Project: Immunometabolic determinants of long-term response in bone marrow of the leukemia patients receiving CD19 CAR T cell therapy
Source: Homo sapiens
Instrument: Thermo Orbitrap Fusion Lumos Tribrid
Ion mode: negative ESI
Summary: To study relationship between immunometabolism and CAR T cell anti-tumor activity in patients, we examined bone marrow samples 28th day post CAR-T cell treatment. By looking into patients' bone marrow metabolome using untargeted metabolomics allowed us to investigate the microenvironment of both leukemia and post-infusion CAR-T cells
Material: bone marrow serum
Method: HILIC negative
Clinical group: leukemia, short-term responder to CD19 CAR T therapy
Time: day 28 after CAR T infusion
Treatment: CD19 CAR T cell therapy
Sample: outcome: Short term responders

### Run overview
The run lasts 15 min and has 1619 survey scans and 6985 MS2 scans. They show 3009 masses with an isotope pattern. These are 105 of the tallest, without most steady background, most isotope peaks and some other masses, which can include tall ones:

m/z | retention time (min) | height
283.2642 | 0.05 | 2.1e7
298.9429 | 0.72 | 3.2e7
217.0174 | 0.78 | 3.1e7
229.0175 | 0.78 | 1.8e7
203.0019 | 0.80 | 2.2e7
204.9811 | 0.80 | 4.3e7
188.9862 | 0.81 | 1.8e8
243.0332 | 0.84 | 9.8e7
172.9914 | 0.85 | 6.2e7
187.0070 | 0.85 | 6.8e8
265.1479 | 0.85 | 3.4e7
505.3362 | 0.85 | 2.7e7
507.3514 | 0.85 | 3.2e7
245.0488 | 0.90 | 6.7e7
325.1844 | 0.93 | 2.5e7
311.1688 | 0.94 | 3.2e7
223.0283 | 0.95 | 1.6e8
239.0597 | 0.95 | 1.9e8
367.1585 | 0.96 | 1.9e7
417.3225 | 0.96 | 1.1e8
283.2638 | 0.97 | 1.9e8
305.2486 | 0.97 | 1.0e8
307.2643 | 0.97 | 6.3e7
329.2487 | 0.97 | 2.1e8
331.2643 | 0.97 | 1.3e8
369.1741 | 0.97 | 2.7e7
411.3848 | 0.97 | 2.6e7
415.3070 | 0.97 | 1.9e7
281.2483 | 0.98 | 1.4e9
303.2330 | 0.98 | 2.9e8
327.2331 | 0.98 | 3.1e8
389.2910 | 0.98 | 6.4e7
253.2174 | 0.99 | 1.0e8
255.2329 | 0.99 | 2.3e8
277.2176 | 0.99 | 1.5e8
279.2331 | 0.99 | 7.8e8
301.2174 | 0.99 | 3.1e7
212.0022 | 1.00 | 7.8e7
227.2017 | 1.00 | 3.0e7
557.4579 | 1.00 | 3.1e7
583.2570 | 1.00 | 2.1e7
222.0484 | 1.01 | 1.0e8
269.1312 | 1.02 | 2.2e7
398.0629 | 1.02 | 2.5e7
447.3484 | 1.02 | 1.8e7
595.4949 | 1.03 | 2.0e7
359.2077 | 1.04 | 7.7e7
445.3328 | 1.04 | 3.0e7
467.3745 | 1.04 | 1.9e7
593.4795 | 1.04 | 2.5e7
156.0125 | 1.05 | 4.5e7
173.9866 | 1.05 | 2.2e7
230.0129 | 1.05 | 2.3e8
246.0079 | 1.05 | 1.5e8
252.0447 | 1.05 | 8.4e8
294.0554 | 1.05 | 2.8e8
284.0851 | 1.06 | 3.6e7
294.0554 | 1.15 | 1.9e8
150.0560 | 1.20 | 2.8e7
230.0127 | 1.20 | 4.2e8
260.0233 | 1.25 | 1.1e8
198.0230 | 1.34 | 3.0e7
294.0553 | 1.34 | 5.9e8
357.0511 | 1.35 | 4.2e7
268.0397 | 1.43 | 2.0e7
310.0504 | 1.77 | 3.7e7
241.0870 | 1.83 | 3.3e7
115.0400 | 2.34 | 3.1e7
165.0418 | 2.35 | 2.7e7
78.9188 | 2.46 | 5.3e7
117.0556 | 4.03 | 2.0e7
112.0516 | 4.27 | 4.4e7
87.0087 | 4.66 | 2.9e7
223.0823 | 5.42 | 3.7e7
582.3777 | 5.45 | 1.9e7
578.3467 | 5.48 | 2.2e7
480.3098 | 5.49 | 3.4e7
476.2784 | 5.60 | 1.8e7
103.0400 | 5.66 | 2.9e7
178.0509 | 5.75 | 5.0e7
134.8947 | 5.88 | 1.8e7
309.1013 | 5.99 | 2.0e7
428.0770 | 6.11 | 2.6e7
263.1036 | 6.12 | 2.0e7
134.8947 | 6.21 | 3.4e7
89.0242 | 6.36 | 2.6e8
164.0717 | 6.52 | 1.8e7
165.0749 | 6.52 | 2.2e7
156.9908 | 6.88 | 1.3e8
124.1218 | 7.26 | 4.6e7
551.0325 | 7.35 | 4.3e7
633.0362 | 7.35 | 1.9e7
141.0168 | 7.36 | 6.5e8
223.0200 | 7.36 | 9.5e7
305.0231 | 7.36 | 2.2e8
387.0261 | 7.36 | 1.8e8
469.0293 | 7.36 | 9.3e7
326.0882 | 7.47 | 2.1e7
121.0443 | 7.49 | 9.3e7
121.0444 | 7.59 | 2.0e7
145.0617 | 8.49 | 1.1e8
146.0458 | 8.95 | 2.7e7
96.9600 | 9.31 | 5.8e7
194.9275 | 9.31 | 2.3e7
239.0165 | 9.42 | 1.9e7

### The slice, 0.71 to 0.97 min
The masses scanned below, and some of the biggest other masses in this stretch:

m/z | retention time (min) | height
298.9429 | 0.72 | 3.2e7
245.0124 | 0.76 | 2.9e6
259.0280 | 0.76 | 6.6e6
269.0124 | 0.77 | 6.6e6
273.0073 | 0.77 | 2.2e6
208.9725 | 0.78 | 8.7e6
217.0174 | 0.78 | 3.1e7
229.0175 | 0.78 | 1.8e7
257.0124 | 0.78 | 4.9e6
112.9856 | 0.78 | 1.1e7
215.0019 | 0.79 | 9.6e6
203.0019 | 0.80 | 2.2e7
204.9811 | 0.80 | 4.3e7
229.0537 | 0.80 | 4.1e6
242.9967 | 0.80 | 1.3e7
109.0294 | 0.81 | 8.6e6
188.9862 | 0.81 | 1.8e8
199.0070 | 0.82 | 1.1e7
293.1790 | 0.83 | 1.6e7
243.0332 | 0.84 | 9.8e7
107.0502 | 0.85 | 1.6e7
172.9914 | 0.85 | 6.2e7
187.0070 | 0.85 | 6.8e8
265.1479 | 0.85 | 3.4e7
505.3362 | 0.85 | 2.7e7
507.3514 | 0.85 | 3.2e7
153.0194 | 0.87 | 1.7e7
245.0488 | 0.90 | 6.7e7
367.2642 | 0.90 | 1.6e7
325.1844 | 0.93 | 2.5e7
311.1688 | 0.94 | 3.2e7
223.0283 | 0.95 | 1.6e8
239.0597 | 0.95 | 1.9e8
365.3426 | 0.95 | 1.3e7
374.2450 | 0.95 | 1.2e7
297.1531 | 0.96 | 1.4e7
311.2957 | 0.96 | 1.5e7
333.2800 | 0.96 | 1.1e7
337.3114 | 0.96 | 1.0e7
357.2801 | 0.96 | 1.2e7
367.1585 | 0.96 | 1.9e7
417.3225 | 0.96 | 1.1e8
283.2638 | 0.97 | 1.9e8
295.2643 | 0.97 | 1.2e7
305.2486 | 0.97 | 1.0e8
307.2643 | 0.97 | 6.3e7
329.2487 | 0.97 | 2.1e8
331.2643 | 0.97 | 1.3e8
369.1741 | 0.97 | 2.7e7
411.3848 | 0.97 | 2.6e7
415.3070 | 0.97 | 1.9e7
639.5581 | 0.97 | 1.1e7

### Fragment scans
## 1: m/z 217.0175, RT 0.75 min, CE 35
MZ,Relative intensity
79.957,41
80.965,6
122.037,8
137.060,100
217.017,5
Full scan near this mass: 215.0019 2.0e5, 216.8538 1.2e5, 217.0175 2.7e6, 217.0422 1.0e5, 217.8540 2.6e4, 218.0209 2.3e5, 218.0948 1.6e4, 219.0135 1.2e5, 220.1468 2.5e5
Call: Likely formula C8H10O5S ([M-H]-, ion C8H9O5S-). (p = 0.87). Likely class: Organic sulfuric acids and derivatives.
Candidates for C8H10O5S [M-H]-, with the chance of each:
- 22% 2-methoxy-4-methylphenol sulfate, COc1cc(C)ccc1OS(=O)(=O)O
- 78% other
Peak formulas, by exact mass:
- 80.965 HO3S-
- 137.060 C8H9O2- loss of SO3
- 217.017 C8H9O5S- (precursor)

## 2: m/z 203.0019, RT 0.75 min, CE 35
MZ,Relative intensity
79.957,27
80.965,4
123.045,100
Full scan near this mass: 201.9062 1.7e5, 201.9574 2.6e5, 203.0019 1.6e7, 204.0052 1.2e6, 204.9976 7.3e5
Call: Likely formula C7H8O5S ([M-H]-, ion C7H7O5S-). (p = 1.00). Likely class: Organic sulfuric acids and derivatives.
Peak formulas, by exact mass:
- 80.965 HO3S-
- 123.045 C7H7O2- loss of SO3

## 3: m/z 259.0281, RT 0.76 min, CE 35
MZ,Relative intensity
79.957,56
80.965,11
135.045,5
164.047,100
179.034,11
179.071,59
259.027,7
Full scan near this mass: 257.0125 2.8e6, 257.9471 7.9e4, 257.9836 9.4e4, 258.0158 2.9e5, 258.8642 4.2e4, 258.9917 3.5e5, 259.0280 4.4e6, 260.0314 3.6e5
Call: Likely formula C10H12O6S ([M-H]-, ion C10H11O6S-). (p = 0.99). Likely class: Organic sulfuric acids and derivatives.
Candidates for C10H12O6S [M-H]-, with the chance of each:
- 6% C=CCc1cc(OC)c(O)c(OS(=O)(=O)O)c1 (in silico)
- 4% C=C(C)c1cc(OS(=O)(=O)O)c(OC)cc1O
- 90% other
Peak formulas, by exact mass:
- 80.965 HO3S-
- 135.045 C8H7O2-
- 164.047 C9H8O3-•
- 179.034 C9H7O4- loss of CH4O2S
- 179.071 C10H11O3- loss of SO3
- 259.027 C10H11O6S- (precursor)

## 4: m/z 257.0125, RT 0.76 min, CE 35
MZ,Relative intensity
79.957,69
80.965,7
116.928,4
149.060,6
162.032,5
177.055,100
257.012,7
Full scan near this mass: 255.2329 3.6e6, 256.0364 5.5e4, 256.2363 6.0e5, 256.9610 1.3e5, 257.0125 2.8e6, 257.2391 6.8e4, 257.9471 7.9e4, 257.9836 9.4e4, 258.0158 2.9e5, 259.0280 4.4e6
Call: Likely formula C10H10O6S ([M-H]-, ion C10H9O6S-). (p = 1.00). Likely class: Organic sulfuric acids and derivatives.
Peak formulas, by exact mass:
- 80.965 HO3S-
- 149.060 C9H9O2-
- 177.055 C10H9O3- loss of SO3
- 257.012 C10H9O6S- (precursor)

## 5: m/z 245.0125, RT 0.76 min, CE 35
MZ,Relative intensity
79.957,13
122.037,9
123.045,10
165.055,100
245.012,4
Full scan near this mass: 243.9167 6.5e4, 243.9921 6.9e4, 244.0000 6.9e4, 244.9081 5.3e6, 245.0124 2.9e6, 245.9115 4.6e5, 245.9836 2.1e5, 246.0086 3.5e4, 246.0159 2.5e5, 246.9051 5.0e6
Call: Likely formula C9H10O6S ([M-H]-, ion C9H9O6S-). (p = 0.95).
Candidates for C9H10O6S [M-H]-, with the chance of each:
- 12% Paeonol sulfate, COc1ccc(C(C)=O)c(OS(=O)(=O)O)c1
- 88% other
Peak formulas, by exact mass:
- 123.045 C7H7O2-
- 165.055 C9H9O3- loss of SO3
- 245.012 C9H9O6S- (precursor)

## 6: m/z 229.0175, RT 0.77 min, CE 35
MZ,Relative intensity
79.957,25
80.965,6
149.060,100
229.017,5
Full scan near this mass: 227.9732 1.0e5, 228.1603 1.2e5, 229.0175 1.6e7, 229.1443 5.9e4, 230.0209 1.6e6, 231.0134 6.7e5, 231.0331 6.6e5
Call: Likely formula C9H10O5S ([M-H]-, ion C9H9O5S-). (p = 0.99). Likely class: Organic sulfuric acids and derivatives.
Candidates for C9H10O5S [M-H]-, with the chance of each:
- 14% [2-hydroxy-5-(prop-2-en-1-yl)phenyl]oxidanesulfonic acid, C=CCc1ccc(O)c(OS(=O)(=O)O)c1
- 7% 4-allylpyrocatechol sulfate, C=CCc1ccc(OS(=O)(=O)O)c(O)c1
- 79% other
Peak formulas, by exact mass:
- 80.965 HO3S-
- 149.060 C9H9O2- loss of SO3
- 229.017 C9H9O5S- (precursor)

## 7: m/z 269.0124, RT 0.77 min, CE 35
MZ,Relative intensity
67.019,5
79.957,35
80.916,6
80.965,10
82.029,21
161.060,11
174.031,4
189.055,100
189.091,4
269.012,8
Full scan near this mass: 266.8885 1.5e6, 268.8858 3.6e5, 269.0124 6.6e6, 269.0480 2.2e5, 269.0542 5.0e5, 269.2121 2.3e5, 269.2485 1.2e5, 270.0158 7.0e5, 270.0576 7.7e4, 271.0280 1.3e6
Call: Likely formula C11H10O6S ([M-H]-, ion C11H9O6S-). (p = 0.98).
Peak formulas, by exact mass:
- 67.019 C4H3O-
- 80.965 HO3S-
- 161.060 C10H9O2-
- 189.055 C11H9O3- loss of SO3
- 269.012 C11H9O6S- (precursor)

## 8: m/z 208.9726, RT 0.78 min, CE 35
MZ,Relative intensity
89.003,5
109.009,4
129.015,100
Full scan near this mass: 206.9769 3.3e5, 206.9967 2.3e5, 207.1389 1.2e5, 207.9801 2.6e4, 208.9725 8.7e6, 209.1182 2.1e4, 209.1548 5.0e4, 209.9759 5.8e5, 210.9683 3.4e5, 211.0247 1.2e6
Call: Likely formula C6H4F2O4S ([M-H]-, ion C6H3F2O4S-). (p = 0.99). Likely class: Organic sulfuric acids and derivatives.
Candidates for C6H4F2O4S [M-H]-, with the chance of each:
- 11% (2,6-difluorophenyl) hydrogen sulfate, O=S(=O)(O)Oc1c(F)cccc1F
- 7% (2,4-difluorophenyl) hydrogen sulfate, O=S(=O)(O)Oc1ccc(F)cc1F
- 82% other
Peak formulas, by exact mass:
- 129.015 C6H3F2O- loss of SO3

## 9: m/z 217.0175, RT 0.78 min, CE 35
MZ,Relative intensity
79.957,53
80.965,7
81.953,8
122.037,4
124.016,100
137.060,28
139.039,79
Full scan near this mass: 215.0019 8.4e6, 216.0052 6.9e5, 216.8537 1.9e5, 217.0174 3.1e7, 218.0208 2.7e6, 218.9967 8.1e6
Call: Likely formula C8H10O5S ([M-H]-, ion C8H9O5S-). (p = 0.94).
Candidates for C8H10O5S [M-H]-, with the chance of each:
- 33% 2-methoxy-4-methylphenol sulfate, COc1cc(C)ccc1OS(=O)(=O)O
- 6% (5-ethyl-2-hydroxyphenyl)oxidanesulfonic acid, CCc1ccc(O)c(OS(=O)(=O)O)c1
- 61% other
Peak formulas, by exact mass:
- 80.965 HO3S-
- 124.016 C6H4O3-•
- 137.060 C8H9O2- loss of SO3
- 139.039 C7H7O3- loss of CH2O2S

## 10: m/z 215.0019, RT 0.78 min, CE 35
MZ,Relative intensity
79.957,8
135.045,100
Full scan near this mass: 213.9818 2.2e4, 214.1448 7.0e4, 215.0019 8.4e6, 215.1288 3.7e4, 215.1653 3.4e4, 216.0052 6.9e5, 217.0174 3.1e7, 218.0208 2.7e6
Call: Likely formula C8H8O5S ([M-H]-, ion C8H7O5S-). (p = 1.00). Likely class: Organic sulfuric acids and derivatives.
Candidates for C8H8O5S [M-H]-, with the chance of each:
- 16% (5-ethenyl-2-hydroxyphenyl)oxidanesulfonic acid, C=Cc1ccc(O)c(OS(=O)(=O)O)c1
- 4% (4-ethenyl-2-hydroxyphenyl) hydrogen sulfate, C=Cc1ccc(OS(=O)(=O)O)c(O)c1 (in silico)
- 80% other
Peak formulas, by exact mass:
- 135.045 C8H7O2- loss of SO3

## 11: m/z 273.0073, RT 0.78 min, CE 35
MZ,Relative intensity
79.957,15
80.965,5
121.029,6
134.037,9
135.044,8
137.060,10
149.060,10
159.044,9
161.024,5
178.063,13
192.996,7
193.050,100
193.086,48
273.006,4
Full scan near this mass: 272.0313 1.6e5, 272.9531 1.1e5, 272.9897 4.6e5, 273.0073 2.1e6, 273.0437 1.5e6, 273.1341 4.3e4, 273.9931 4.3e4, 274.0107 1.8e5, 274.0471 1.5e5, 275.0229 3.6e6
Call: Likely formula C10H10O7S ([M-H]-, ion C10H9O7S-). (p = 0.99).
Peak formulas, by exact mass:
- 80.965 HO3S-
- 121.029 C7H5O2-
- 135.044 C8H7O2-
- 137.060 C8H9O2-
- 149.060 C9H9O2-
- 161.024 C9H5O3-
- 192.996 C9H5O3S- loss of CH4O4
- 193.050 C10H9O4- loss of SO3
- 273.006 C10H9O7S- (precursor)

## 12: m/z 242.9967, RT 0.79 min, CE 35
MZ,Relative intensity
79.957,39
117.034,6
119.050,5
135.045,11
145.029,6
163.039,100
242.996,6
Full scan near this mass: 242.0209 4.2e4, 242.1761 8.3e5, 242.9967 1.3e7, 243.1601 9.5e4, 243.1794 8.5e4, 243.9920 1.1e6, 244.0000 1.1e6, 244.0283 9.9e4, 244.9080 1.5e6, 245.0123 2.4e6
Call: Likely formula C9H8O6S ([M-H]-, ion C9H7O6S-). (p = 0.99). Likely class: Organic sulfuric acids and derivatives.
Peak formulas, by exact mass:
- 117.034 C8H5O-
- 119.050 C8H7O-
- 135.045 C8H7O2-
- 145.029 C9H5O2- loss of H2O4S
- 163.039 C9H7O3- loss of SO3
- 242.996 C9H7O6S- (precursor)

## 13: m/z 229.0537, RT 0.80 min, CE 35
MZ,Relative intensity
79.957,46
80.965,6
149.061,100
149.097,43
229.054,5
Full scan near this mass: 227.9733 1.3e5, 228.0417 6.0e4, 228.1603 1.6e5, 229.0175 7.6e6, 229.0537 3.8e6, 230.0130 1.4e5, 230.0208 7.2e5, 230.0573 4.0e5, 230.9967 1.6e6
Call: Likely formula C10H14O4S ([M-H]-, ion C10H13O4S-). (p = 0.93) Likely class: Organic sulfuric acids and derivatives. This scan alone may not settle the call. The spectrum may be mixed.
Candidates for C10H14O4S [M-H]-, with the chance of each:
- 9% thymol sulfate, Cc1ccc(C(C)C)c(OS(=O)(=O)O)c1
- 3% (4-tert-butylphenyl) hydrogen sulfate, CC(C)(C)c1ccc(OS(=O)(=O)O)cc1 (in silico)
- 88% other
Peak formulas, by exact mass:
- 80.965 HO3S-
- 149.061 C9H9O2- loss of CH4O2S
- 149.097 C10H13O- loss of SO3
- 229.054 C10H13O4S- (precursor)

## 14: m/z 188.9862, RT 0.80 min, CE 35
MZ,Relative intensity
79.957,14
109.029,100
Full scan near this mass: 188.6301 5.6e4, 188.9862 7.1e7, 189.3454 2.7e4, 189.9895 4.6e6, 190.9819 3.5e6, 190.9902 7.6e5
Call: Likely formula C6H6O5S ([M-H]-, ion C6H5O5S-). (p = 1.00).
Candidates for C6H6O5S [M-H]-, with the chance of each:
- 17% Pyrocatechol sulfate, O=S(=O)(O)Oc1ccccc1O
- 5% Quinol sulfate, O=S(=O)(O)Oc1ccc(O)cc1
- 78% other
Peak formulas, by exact mass:
- 109.029 C6H5O2- loss of SO3

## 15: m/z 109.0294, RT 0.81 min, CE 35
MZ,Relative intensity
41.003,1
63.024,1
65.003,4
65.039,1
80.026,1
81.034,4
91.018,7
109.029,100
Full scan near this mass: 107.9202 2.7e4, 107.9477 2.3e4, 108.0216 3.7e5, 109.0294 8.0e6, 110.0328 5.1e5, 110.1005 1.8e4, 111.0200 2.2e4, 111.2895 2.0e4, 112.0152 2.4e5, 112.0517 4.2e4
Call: Comes out with scan 14, which has this ion among its fragments, so it may be a piece formed before the scan. Without that clue: The ion is C6H5O2-. (p = 1.00). Likely class: Phenols.
Peak formulas, by exact mass:
- 41.003 C2HO- loss of C4H4O
- 63.024 C5H3- loss of CH2O2
- 65.003 C4HO- loss of C2H4O
- 65.039 C5H5- loss of CO2
- 81.034 C5H5O- loss of CO
- 109.029 C6H5O2- (precursor)

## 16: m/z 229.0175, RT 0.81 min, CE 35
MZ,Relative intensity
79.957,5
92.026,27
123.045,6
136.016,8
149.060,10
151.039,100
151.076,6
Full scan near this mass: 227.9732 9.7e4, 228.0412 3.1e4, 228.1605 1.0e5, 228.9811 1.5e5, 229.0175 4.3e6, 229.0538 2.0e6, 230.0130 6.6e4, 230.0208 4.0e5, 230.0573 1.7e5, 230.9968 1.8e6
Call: Likely formula C9H10O5S ([M-H]-, ion C9H9O5S-). (p = 0.72).
Peak formulas, by exact mass:
- 92.026 C6H4O-•
- 123.045 C7H7O2-
- 149.060 C9H9O2- loss of SO3
- 151.039 C8H7O3- loss of CH2O2S

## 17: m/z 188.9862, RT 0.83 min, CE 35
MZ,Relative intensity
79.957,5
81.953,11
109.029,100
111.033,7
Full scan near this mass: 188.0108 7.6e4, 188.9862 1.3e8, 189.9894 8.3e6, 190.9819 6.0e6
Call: Likely formula C6H6O5S ([M-H]-, ion C6H5O5S-). (p = 0.92).
Candidates for C6H6O5S [M-H]-, with the chance of each:
- 9% Pyrocatechol sulfate, O=S(=O)(O)Oc1ccccc1O
- 5% resorcinol sulfate, O=S(=O)(O)Oc1cccc(O)c1
- 86% other
Peak formulas, by exact mass:
- 109.029 C6H5O2- loss of SO3

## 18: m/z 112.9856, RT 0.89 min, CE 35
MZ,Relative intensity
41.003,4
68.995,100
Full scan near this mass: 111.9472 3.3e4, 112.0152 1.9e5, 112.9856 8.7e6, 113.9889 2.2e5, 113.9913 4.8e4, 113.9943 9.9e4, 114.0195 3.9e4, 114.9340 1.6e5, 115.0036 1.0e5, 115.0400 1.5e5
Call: Tentatively Trifluoroacetic acid, O=C(O)C(F)(F)F or a related isomer (C2HF3O2, [M-H]-). (p = 0.52). Likely class: Carboxylic acids and derivatives.
Candidates for C2HF3O2 [M-H]-, with the chance of each:
- 49% Trifluoroacetic acid, O=C(O)C(F)(F)F
- 51% other
Peak formulas, by exact mass:
- 68.995 CF3- loss of CO2

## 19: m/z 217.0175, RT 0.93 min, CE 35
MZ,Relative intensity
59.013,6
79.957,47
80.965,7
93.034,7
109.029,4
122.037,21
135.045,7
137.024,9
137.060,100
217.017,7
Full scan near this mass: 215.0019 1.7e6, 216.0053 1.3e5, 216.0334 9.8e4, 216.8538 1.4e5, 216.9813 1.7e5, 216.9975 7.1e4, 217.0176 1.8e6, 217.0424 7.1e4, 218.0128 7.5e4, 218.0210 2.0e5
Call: Likely formula C8H10O5S ([M-H]-, ion C8H9O5S-). (p = 0.89). Likely class: Organic sulfuric acids and derivatives.
Candidates for C8H10O5S [M-H]-, with the chance of each:
- 44% Tyrosol 4-sulfate, O=S(=O)(O)Oc1ccc(CCO)cc1
- 56% other
Peak formulas, by exact mass:
- 59.013 C2H3O2-
- 80.965 HO3S-
- 93.034 C6H5O-
- 109.029 C6H5O2-
- 122.037 C7H6O2-•
- 135.045 C8H7O2- loss of H2O3S
- 137.024 C7H5O3- loss of CH4O2S
- 137.060 C8H9O2- loss of SO3
- 217.017 C8H9O5S- (precursor)

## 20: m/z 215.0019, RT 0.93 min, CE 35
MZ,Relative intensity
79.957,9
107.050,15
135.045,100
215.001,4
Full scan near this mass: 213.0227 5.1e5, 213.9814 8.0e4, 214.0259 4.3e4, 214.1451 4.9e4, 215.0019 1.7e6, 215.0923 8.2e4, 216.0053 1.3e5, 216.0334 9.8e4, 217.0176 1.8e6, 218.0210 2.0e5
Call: Likely formula C8H8O5S ([M-H]-, ion C8H7O5S-). (p = 0.99). Likely class: Organic sulfuric acids and derivatives.
Candidates for C8H8O5S [M-H]-, with the chance of each:
- 16% (5-ethenyl-2-hydroxyphenyl)oxidanesulfonic acid, C=Cc1ccc(O)c(OS(=O)(=O)O)c1
- 4% (4-ethenyl-2-hydroxyphenyl) hydrogen sulfate, C=Cc1ccc(OS(=O)(=O)O)c(O)c1 (in silico)
- 80% other
Peak formulas, by exact mass:
- 107.050 C7H7O-
- 135.045 C8H7O2- loss of SO3
- 215.001 C8H7O5S- (precursor)

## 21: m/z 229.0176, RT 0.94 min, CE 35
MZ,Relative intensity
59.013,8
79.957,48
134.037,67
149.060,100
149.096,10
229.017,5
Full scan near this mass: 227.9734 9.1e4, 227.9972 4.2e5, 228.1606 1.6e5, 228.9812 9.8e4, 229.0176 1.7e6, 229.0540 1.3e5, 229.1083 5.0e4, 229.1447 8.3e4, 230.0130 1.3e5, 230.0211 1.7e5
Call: The ion is C9H9O5S-. (p = 1.00). Likely class: Organic sulfuric acids and derivatives.
Peak formulas, by exact mass:
- 59.013 C2H3O2-
- 134.037 C8H6O2-•
- 149.060 C9H9O2- loss of SO3
- 229.017 C9H9O5S- (precursor)

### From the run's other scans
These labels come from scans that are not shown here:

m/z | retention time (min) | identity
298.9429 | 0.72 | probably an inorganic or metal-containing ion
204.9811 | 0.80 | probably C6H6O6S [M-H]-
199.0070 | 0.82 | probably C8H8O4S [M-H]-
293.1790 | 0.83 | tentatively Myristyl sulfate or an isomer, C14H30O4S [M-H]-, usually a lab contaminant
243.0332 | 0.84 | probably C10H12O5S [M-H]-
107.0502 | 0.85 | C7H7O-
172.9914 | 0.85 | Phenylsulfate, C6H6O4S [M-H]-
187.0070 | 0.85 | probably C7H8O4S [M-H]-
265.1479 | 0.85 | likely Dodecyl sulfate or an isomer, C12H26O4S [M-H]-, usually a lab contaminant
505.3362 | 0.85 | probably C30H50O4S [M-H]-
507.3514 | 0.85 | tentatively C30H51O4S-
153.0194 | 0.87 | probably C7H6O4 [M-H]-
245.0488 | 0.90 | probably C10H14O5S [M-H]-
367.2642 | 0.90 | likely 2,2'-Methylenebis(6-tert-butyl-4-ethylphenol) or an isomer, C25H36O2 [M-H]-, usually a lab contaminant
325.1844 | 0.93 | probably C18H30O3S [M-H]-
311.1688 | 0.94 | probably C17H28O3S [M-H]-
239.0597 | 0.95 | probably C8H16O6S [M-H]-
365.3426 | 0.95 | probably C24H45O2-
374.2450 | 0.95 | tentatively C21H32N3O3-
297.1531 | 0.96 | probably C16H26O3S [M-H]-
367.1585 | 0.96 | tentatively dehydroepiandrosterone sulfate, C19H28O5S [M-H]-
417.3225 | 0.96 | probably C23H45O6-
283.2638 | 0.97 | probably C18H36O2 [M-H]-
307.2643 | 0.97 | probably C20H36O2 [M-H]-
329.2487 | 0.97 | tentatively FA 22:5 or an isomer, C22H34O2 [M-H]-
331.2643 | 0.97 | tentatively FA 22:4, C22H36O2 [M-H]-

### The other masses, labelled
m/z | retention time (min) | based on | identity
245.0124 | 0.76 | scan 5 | probably C9H10O6S [M-H]-
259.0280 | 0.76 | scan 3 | probably C10H12O6S [M-H]-
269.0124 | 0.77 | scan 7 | probably C11H10O6S [M-H]-
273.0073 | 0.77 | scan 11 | probably C10H10O7S [M-H]-
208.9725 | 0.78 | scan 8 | probably C6H4F2O4S [M-H]-
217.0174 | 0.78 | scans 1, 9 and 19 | probably C8H10O5S [M-H]-
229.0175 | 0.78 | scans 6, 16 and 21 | probably C9H10O5S [M-H]-
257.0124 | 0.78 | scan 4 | probably C10H10O6S [M-H]-
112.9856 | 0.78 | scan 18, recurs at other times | tentatively Trifluoroacetic acid or an isomer, C2HF3O2 [M-H]-, usually a lab contaminant (perhaps background, or a peak's tail)
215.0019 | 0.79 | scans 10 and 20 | probably C8H8O5S [M-H]-
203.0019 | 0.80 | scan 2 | probably C7H8O5S [M-H]-
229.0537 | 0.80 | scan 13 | probably C10H14O4S [M-H]- (the spectrum may be mixed)
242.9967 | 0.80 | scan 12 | probably C9H8O6S [M-H]-
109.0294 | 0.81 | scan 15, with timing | C6H5O2-, probably an in-source fragment of the molecule that gives 188.9862 (C6H6O5S)
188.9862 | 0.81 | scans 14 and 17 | probably C6H6O5S [M-H]-
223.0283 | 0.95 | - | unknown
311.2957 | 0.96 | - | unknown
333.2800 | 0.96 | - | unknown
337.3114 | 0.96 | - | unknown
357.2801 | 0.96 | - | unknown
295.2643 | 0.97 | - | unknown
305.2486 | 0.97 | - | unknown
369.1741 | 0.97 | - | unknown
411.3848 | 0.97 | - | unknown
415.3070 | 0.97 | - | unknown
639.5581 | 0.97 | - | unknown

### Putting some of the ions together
- At 0.81 min, 2 masses probably come from one molecule, C6H6O5S: 188.9862 [M-H]- and 109.0294 fragment.